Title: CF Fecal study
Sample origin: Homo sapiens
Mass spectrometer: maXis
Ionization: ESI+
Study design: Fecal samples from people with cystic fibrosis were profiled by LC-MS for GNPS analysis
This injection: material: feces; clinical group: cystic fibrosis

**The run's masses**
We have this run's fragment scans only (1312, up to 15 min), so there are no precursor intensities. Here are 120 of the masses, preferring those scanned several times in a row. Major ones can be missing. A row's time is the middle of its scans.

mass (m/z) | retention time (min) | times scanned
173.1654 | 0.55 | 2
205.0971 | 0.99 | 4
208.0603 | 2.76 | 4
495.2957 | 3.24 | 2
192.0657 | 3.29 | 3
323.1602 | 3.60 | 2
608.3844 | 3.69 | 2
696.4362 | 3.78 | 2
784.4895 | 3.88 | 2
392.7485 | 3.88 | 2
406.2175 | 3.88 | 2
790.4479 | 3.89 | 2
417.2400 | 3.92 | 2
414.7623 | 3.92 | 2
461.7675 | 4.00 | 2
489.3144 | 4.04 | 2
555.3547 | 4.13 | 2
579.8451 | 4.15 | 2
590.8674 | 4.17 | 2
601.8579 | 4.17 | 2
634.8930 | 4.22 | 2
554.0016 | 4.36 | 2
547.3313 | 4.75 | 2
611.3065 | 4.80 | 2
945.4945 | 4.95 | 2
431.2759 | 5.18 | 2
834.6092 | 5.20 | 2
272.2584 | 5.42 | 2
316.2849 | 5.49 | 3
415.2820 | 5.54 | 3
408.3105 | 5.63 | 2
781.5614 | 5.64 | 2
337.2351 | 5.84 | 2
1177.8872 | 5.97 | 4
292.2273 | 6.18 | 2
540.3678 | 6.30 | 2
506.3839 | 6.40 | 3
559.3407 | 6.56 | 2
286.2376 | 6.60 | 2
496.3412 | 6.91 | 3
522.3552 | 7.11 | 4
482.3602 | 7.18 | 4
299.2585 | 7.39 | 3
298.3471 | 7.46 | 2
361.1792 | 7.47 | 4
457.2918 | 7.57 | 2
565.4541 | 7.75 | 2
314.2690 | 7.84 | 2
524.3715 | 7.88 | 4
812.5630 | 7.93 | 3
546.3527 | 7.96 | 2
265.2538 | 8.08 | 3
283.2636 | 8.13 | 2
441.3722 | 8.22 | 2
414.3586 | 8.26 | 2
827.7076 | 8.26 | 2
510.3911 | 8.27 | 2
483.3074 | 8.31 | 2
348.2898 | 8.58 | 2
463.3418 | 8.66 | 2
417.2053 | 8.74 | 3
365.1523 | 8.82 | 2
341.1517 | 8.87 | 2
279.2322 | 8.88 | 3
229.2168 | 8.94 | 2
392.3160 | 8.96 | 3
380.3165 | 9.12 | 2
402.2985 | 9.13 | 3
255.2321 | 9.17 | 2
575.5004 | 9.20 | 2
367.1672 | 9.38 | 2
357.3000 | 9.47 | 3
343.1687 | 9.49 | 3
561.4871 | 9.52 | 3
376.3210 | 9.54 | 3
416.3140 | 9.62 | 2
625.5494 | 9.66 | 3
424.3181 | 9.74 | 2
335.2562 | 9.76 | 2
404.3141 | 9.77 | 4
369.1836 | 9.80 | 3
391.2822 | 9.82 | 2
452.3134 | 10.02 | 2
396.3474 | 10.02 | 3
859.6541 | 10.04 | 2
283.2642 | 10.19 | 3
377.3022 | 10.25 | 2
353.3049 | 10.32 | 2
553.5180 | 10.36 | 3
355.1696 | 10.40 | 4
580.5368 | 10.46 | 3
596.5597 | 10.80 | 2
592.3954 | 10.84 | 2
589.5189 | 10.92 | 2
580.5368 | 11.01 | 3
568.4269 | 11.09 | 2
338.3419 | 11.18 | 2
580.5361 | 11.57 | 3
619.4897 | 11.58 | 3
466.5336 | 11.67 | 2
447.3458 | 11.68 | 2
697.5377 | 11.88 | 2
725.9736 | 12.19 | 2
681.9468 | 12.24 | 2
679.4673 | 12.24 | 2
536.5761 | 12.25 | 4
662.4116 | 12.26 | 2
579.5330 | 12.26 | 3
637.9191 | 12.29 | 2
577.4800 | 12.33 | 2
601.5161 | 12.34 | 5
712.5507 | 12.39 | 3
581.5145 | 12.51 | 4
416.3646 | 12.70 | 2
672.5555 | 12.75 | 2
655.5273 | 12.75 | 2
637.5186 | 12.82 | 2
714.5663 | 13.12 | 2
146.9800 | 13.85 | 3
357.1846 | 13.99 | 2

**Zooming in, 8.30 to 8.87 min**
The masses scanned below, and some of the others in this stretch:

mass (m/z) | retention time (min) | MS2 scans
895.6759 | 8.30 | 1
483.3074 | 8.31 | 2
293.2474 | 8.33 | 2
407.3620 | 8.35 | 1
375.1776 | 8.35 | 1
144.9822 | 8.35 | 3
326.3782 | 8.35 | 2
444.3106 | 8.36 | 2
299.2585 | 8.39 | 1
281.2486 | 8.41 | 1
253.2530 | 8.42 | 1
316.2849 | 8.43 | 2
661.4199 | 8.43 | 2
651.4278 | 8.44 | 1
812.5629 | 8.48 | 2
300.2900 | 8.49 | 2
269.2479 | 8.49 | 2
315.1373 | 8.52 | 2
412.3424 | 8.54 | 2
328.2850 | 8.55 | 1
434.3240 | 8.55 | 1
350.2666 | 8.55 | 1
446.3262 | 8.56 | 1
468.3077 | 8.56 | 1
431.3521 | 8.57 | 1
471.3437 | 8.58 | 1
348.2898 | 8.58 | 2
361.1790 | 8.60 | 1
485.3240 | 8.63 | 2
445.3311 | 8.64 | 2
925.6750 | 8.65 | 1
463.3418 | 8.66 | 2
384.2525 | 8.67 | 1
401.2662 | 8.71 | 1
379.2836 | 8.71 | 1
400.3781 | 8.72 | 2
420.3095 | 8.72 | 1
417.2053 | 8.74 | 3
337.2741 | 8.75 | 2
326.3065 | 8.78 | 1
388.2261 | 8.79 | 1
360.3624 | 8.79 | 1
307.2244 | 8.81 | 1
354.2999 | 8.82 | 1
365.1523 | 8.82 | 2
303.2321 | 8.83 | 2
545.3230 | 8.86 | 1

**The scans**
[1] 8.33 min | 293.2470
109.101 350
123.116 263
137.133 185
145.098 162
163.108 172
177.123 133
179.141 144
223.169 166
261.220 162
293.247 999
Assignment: Ion formula C19H33O2+; adduct and structure open.

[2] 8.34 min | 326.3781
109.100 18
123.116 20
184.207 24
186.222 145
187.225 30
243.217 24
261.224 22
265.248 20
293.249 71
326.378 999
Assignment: Likely Didecyl-dimethylammonium, CCCCCCCCCC[N+](C)(C)CCCCCCCCCC or a close isomer (C22H48N, [M]+).

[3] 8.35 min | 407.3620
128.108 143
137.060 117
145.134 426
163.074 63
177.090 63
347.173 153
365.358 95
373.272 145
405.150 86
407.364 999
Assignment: Ion C25H47N2O2+, likely [M+H]+ of C25H46N2O2; structure open.

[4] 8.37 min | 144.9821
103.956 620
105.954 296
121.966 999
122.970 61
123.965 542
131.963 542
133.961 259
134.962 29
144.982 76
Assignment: Reads as inorganic or metal-containing ion.

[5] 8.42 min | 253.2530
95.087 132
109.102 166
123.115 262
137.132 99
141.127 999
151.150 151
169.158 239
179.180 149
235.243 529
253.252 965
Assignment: Ion C17H33O+, likely [M+H]+ of C17H32O; structure open.
Peak formulas, by exact mass:
- 253.252: C17H33O+ precursor
- 235.243: C17H31+
- 179.180: C13H23+
- 169.158: C11H21O+
- 141.127: C9H17O+
- 137.132: C10H17+
- 109.102: C8H13+

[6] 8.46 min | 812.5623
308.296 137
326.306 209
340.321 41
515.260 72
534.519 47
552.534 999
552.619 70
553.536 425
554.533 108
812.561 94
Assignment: Ion C41H83NO12P+, likely [M+H]+ of C41H82NO12P; structure open.
Peak formulas, by exact mass:
- 812.561: C41H83NO12P+ precursor
- 554.533: C38H68NO+
- 552.534: C35H70NO3+
- 515.260: C22H44O11P+
- 340.321: C21H42NO2+
- 326.306: C20H40NO2+
- 308.296: C20H38NO+

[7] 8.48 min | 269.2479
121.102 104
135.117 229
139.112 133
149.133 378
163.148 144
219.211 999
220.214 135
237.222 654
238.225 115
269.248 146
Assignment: Ion formula C17H33O2+; adduct and structure open. Class: Fatty Acyls.
Peak formulas, by exact mass:
- 269.248: C17H33O2+ precursor
- 237.222: C16H29O+
- 219.211: C16H27+
- 139.112: C9H15O+
- 135.117: C10H15+
- 121.102: C9H13+

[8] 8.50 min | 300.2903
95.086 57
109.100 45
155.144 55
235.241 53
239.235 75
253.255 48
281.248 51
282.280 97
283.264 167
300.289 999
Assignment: Ion formula C18H38NO2+; adduct and structure open. This scan alone may not settle the call.

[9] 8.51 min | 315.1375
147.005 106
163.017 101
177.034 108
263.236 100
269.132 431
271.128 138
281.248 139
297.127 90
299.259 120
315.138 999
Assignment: Mass differences fit H2O to 297.127, CH2O2 to 269.132.

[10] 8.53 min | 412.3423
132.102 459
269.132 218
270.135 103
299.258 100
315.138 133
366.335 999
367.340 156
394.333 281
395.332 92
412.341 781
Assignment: Ion formula C24H46NO4+; adduct and structure open. Class: Carboxylic acids and derivatives.
Peak formulas, by exact mass:
- 412.341: C24H46NO4+ precursor
- 394.333: C24H44NO3+
- 366.335: C23H44NO2+
- 299.258: C18H35O3+
- 132.102: C6H14NO2+

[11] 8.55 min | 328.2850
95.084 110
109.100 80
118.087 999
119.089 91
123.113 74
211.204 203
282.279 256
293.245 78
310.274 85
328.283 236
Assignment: Ion C19H38NO3+, likely [M+H]+ of C19H37NO3; structure open. Class: Carboxylic acids and derivatives.
Peak formulas, by exact mass:
- 328.283: C19H38NO3+ precursor
- 310.274: C19H36NO2+
- 282.279: C18H36NO+
- 118.087: C5H12NO2+

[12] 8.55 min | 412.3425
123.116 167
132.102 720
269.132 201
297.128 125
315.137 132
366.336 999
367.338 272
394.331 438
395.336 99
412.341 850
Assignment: Ion formula C24H46NO4+; adduct and structure open. Class: Carboxylic acids and derivatives.
Peak formulas, by exact mass:
- 412.341: C24H46NO4+ precursor
- 394.331: C24H44NO3+
- 366.336: C23H44NO2+
- 132.102: C6H14NO2+
- 123.116: C9H15+

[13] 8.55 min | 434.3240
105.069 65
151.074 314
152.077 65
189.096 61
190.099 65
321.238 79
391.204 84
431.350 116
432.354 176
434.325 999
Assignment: Ion formula C24H45NNaO4+; adduct and structure open. Another ion of the same compound would help confirm this.

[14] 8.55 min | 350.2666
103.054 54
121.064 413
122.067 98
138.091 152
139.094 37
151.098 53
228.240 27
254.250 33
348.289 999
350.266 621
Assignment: Elutes with scan 11, and together they fit one molecule, C19H37NO3, as [M+H]+ there and [M+Na]+ here. So this ion is probably C19H37NNaO3+.

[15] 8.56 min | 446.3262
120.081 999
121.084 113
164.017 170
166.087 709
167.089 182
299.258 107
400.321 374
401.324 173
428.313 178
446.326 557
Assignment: Ion formula C27H44NO4+; adduct and structure open. Class: Carboxylic acids and derivatives.
Peak formulas, by exact mass:
- 446.326: C27H44NO4+ precursor
- 428.313: C27H42NO3+
- 400.321: C26H42NO2+
- 299.258: C18H35O3+
- 166.087: C9H12NO2+
- 120.081: C8H10N+

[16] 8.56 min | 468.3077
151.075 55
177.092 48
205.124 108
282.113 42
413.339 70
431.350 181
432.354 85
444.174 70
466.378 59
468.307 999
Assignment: Ion formula C27H43NNaO4+; adduct and structure open. Another ion of the same compound would help confirm this.

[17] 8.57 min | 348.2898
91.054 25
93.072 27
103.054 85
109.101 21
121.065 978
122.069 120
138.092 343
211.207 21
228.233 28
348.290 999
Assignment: C22H37NO2, [M+H]+, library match (level 2). SMILES CCCCCCCCCCCCCC(=O)NCCc1ccc(O)cc1 Branching and double-bond position are not determined by this spectrum.
Peak formulas, by exact mass:
- 348.290: C22H38NO2+ precursor
- 228.233: C14H30NO+
- 138.092: C8H12NO+
- 121.065: C8H9O+
- 103.054: C8H7+
- 91.054: C7H7+

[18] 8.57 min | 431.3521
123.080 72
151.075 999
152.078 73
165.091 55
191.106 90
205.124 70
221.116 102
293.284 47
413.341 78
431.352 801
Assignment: Ion formula C28H47O3+; adduct and structure open. Class: Prenol lipids.
Peak formulas, by exact mass:
- 431.352: C28H47O3+ precursor
- 413.341: C28H45O2+
- 293.284: C20H37O+
- 221.116: C13H17O3+
- 205.124: C13H17O2+
- 191.106: C12H15O2+
- 165.091: C10H13O2+
- 151.075: C9H11O2+
- 123.080: C8H11O+

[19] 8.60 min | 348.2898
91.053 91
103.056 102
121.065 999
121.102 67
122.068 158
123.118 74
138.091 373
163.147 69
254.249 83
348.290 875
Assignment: Ion formula C22H38NO2+; adduct and structure open. Class: Phenols.
Peak formulas, by exact mass:
- 348.290: C22H38NO2+ precursor
- 254.249: C16H32NO+
- 163.147: C12H19+
- 138.091: C8H12NO+
- 123.118: C9H15+
- 121.065: C8H9O+

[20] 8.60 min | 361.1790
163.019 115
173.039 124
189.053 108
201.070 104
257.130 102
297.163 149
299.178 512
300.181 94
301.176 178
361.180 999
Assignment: Mass differences fit CH2O2 + H2O to 297.163.

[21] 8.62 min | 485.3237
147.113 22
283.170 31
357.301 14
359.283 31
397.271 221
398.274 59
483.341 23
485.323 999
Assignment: Ion C28H46NaO5+, likely [M+Na]+ of C28H46O5; structure open. Class: Steroids and steroid derivatives.
Peak formulas, by exact mass:
- 485.323: C28H46NaO5+ precursor
- 397.271: C24H38NaO3+
- 357.301: C21H41O4+
Possible structures for C28H46O5 [M+Na]+ (probability):
- CCCC(=O)OC1CCC2(C)C(CCC3C2CC(O)C2(C)C(C(C)CCC(=O)O)CCC32)C1 (in silico): 0.07
- CCCC(=O)OC1CCC2(C)C(C1)CC(O)C1C2CCC2(C)C(C(C)CCC(=O)O)CCC12 (in silico): 0.06
- CC(C)C(=O)OC1CCC2(C)C(CCC3C2CC(O)C2(C)C(C(C)CCC(=O)O)CCC32)C1: 0.04
- none of these: 0.83

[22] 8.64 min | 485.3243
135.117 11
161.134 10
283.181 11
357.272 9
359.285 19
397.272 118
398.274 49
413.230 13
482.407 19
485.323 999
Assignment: Ion C28H46NaO5+, likely [M+Na]+ of C28H46O5; structure open.
Peak formulas, by exact mass:
- 485.323: C28H46NaO5+ precursor
- 413.230: C23H34NaO5+
- 135.117: C10H15+
Possible structures for C28H46O5 [M+Na]+ (probability):
- CCCC(=O)OC1CCC2(C)C(C1)CC(O)C1C2CCC2(C)C(C(C)CCC(=O)O)CCC12 (in silico): 0.06
- CC(CCC(=O)OCC=CCO)C1CCC2C3CCC4CC(O)CCC4(C)C3CC(O)C12C: 0.04
- CCCC(=O)OC1CCC2(C)C(CCC3C2CC(O)C2(C)C(C(C)CCC(=O)O)CCC32)C1 (in silico): 0.04
- none of these: 0.86

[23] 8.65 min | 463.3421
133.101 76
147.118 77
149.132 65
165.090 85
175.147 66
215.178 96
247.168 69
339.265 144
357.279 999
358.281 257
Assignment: Elutes with scan 21, and together they fit one molecule, C28H46O5, as [M+Na]+ there and [M+H]+ here. Level 3: C28H46O5 | [M+H]+ | CC(CCC(=O)OCC=CCO)C1CCC2C3CCC4CC(O)CCC4(C)C3CC(O)C12C or isomer The isomer CC(CCC(=O)OCC=CCO)C1CCC2C3CC(O)C4CC(O)CCC4(C)C3CCC12C fits about as well.
Peak formulas, by exact mass:
- 357.279: C24H37O2+
- 247.168: C16H23O2+
- 175.147: C13H19+
- 149.132: C11H17+
- 147.118: C11H15+
- 133.101: C10H13+

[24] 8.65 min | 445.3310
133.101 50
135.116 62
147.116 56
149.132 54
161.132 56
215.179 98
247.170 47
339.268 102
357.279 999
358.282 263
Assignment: [M+H-H2O]+ of C28H46O5; a weak lead is CC(CCC(=O)OCC=CCO)C1CCC2C3CCC4CC(O)CCC4(C)C3CC(O)C12C or something close to it. Class: Steroids and steroid derivatives.
Peak formulas, by exact mass:
- 357.279: C24H37O2+
- 339.268: C24H35O+
- 247.170: C16H23O2+
- 215.179: C16H23+
- 161.132: C12H17+
- 149.132: C11H17+
- 147.116: C11H15+
- 135.116: C10H15+
- 133.101: C10H13+
Possible structures for C28H46O5 [M+H-H2O]+ (probability):
- CC(CCC(=O)OCC=CCO)C1CCC2C3CCC4CC(O)CCC4(C)C3CC(O)C12C: 0.32
- CC(CCC(=O)OCC=CCO)C1CCC2C3C(O)CC4CC(O)CCC4(C)C3CCC12C: 0.20
- none of these: 0.48

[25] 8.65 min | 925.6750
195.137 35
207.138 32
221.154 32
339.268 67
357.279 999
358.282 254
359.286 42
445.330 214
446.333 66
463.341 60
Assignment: Comes out with scan 23, and together they fit one molecule, C28H46O5, as [M+H]+ there and [2M+H]+ here. That would make the ion C56H93O10+.
Peak formulas, by exact mass:
- 463.341: C28H47O5+
- 445.330: C28H45O4+
- 357.279: C24H37O2+
- 339.268: C24H35O+
Possible structures for C28H46O5 [2M+H]+ (probability):
- CC(CCC(=O)OCC=CCO)C1CCC2C3CCC4CC(O)CCC4(C)C3CC(O)C12C: 0.25
- CCCC(=O)OC1CCC2(C)C(C1)CC(O)C1C2CCC2(C)C(C(C)CCC(=O)O)CCC12 (in silico): 0.07
- CC(C)C(=O)OC1CCC2(C)C(CCC3C2CC(O)C2(C)C(C(C)CCC(=O)O)CCC32)C1: 0.06
- CC(CCC(=O)O)C1CCC2C3C(O)CC4CC(OCC=CCO)CCC4(C)C3CCC12C: 0.04
- none of these: 0.58

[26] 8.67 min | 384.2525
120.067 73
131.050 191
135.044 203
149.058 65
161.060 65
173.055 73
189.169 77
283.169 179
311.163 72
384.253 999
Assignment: Tentative: guineensine (C24H33NO3, [M+H]+), CC(C)CNC(=O)C=CC=CCCCCCCC=Cc1ccc2c(c1)OCO2, or a close isomer. Chain, branch and double-bond positions are not determined. Class: Benzodioxoles.
Peak formulas, by exact mass:
- 384.253: C24H34NO3+ precursor
- 311.163: C20H23O3+
- 283.169: C19H23O2+
- 161.060: C10H9O2+
- 135.044: C8H7O2+
- 131.050: C9H7O+

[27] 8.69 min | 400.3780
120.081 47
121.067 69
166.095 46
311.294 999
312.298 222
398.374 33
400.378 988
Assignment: [M]+ of C24H50NO3; a weak lead is 2-hydroxyethyl-dimethyl-(2-octadecanoyloxyethyl)azanium, CCCCCCCCCCCCCCCCCC(=O)OCC[N+](C)(C)CCO or something close to it.
Peak formulas, by exact mass:
- 311.294: C20H39O2+
- 120.081: C8H10N+
Possible structures for C24H50NO3 [M]+ (probability):
- 2-hydroxyethyl-dimethyl-(2-octadecanoyloxyethyl)azanium, CCCCCCCCCCCCCCCCCC(=O)OCC[N+](C)(C)CCO: 0.42
- none of these: 0.58

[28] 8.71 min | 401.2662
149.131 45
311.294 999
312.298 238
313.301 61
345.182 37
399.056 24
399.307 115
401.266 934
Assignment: Ion formula probably C23H38NaO4+. This scan alone may not settle the call.

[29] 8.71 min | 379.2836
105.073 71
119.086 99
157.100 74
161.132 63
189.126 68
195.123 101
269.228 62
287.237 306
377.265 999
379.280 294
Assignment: Ion formula C23H39O4+; adduct and structure open. This scan alone may not settle the call.

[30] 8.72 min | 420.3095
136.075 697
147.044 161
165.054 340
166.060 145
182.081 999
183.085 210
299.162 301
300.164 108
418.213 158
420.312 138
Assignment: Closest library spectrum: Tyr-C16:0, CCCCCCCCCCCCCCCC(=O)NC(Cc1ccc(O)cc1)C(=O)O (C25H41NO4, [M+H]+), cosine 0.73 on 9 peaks; too weak to name it.

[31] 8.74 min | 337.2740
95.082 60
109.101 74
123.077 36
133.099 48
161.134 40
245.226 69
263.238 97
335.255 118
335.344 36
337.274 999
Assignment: Ion formula C21H37O3+; adduct and structure open.

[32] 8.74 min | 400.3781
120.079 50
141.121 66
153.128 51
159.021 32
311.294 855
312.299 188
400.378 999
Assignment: Ion formula probably C24H50NO3+.
Peak formulas, by exact mass:
- 400.378: C24H50NO3+ precursor
- 311.294: C20H39O2+
- 153.128: C10H17O+

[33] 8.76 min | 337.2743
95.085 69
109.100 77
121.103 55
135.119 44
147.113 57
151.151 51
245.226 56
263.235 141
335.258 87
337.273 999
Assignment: Ion formula C21H37O3+; adduct and structure open. This scan alone may not settle the call.

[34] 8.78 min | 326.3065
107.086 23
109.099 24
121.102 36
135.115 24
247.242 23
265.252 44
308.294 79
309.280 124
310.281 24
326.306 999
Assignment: [M+H]+ of NAE 18:1, C20H39NO2.
Peak formulas, by exact mass:
- 326.306: C20H40NO2+ precursor
- 309.280: C20H37O2+
- 308.294: C20H38NO+
- 265.252: C18H33O+
- 247.242: C18H31+
- 107.086: C8H11+

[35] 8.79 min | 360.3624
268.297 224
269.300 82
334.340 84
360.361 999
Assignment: Ion formula C25H46N+; adduct and structure open. This scan alone may not settle the call.

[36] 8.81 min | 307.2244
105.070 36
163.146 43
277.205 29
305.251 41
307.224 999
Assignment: Ion C17H32NaO3+, likely [M+Na]+ of C17H32O3; structure open. Another ion of the same compound would help confirm this.
Peak formulas, by exact mass:
- 307.224: C17H32NaO3+ precursor
- 105.070: C8H9+

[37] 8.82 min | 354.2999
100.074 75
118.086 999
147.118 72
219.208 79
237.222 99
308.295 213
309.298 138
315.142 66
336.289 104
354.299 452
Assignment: Ion C21H40NO3+, likely [M+H]+ of C21H39NO3; structure open. Class: Carboxylic acids and derivatives.
Peak formulas, by exact mass:
- 354.299: C21H40NO3+ precursor
- 336.289: C21H38NO2+
- 308.295: C20H38NO+
- 237.222: C16H29O+
- 147.118: C11H15+
- 118.086: C5H12NO2+

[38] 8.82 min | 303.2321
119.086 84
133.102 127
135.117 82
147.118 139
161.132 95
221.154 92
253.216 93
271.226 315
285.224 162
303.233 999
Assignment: Ion C20H31O2+, likely [M+H]+ of C20H30O2; structure open. This scan alone may not settle the call.
Peak formulas, by exact mass:
- 303.233: C20H31O2+ precursor
- 253.216: C16H29O2+
- 221.154: C14H21O2+
- 161.132: C12H17+
- 147.118: C11H15+
- 135.117: C10H15+
- 133.102: C10H13+
- 119.086: C9H11+

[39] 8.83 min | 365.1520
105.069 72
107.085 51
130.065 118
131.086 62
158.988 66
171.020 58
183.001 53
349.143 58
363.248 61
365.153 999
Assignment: By mass alone: 131.086 C10H11+, 130.065 C9H8N+, 105.069 C8H9+. Possible markers: 130.065 (indole methylene).

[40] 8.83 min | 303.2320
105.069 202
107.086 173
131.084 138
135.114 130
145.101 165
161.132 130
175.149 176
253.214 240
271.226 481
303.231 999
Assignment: Ion formula C20H31O2+; adduct and structure open.

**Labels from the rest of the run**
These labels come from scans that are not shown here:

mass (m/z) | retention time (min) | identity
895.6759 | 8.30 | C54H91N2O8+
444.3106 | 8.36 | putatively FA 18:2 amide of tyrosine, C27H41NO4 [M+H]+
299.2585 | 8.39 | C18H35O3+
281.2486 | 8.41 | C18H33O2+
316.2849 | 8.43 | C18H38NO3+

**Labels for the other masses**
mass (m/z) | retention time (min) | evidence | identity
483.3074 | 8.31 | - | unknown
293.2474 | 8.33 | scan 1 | probably C19H33O2+
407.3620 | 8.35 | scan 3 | probably C25H46N2O2 [M+H]+
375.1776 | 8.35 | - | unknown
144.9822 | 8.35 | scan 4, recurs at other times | probably an inorganic or metal-containing ion (perhaps background, or a peak's tail)
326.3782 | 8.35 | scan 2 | likely Didecyl-dimethylammonium or an isomer, C22H48N [M]+, usually a lab contaminant
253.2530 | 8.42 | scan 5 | probably C17H32O [M+H]+
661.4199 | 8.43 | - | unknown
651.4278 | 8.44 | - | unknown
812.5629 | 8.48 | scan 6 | probably C41H82NO12P [M+H]+
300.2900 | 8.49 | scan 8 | probably C18H38NO2+
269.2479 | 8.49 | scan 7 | C17H33O2+
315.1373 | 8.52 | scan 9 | unknown
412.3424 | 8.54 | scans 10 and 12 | C24H46NO4+
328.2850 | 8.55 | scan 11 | probably C19H37NO3 [M+H]+
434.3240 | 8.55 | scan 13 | probably C24H45NNaO4+
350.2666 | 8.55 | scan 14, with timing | probably [M+Na]+ of the molecule that gives 328.2850 (C19H37NO3)
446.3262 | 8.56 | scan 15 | C27H44NO4+
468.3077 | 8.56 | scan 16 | probably C27H43NNaO4+
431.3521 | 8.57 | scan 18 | C28H47O3+
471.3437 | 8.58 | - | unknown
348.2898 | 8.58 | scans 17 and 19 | putatively CCCCCCCCCCCCCC(=O)NCCc1ccc(O)cc1 or an isomer, C22H37NO2 [M+H]+
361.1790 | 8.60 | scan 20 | unknown
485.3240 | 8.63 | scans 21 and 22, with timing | probably [M+Na]+ of the molecule that gives 463.3418 (C28H46O5)
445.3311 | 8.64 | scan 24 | tentatively CC(CCC(=O)OCC=CCO)C1CCC2C3CCC4CC(O)CCC4(C)C3CC(O)C12C or an isomer, C28H46O5 [M+H-H2O]+
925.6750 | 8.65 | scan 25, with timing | probably [2M+H]+ of the molecule that gives 463.3418 (C28H46O5)
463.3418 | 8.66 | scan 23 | tentatively CC(CCC(=O)OCC=CCO)C1CCC2C3CCC4CC(O)CCC4(C)C3CC(O)C12C or an isomer, C28H46O5 [M+H]+
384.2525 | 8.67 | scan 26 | tentatively guineensine or an isomer, C24H33NO3 [M+H]+
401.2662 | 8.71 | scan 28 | tentatively C23H38NaO4+
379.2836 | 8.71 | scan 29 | probably C23H39O4+
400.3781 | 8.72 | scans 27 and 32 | tentatively 2-hydroxyethyl-dimethyl-(2-octadecanoyloxyethyl)azanium or an isomer, C24H50NO3 [M]+, usually a lab contaminant
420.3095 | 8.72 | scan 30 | unknown
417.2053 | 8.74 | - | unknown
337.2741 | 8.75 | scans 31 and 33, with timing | probably [M+H-NH3]+ of the molecule that gives 354.2999 (C21H39NO3)
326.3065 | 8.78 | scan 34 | NAE 18:1, C20H39NO2 [M+H]+
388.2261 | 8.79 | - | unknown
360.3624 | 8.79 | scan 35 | probably C25H46N+
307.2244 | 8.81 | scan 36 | probably C17H32O3 [M+Na]+
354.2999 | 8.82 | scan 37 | probably C21H39NO3 [M+H]+
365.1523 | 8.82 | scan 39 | unknown
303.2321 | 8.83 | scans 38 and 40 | probably C20H30O2 [M+H]+
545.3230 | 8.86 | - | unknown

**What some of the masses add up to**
- At 8.55 min, 2 masses probably come from one molecule, C19H37NO3: 328.2850 [M+H]+ and 350.2666 [M+Na]+.
- At 8.66 min, 3 masses probably come from one molecule, tentatively CC(CCC(=O)OCC=CCO)C1CCC2C3CCC4CC(O)CCC4(C)C3CC(O)C12C or an isomer (C28H46O5): 463.3418 [M+H]+, 485.3240 [M+Na]+ and 925.6750 [2M+H]+.
- At 8.82 min, 2 masses probably come from one molecule, C21H39NO3: 354.2999 [M+H]+ and 337.2741 [M+H-NH3]+.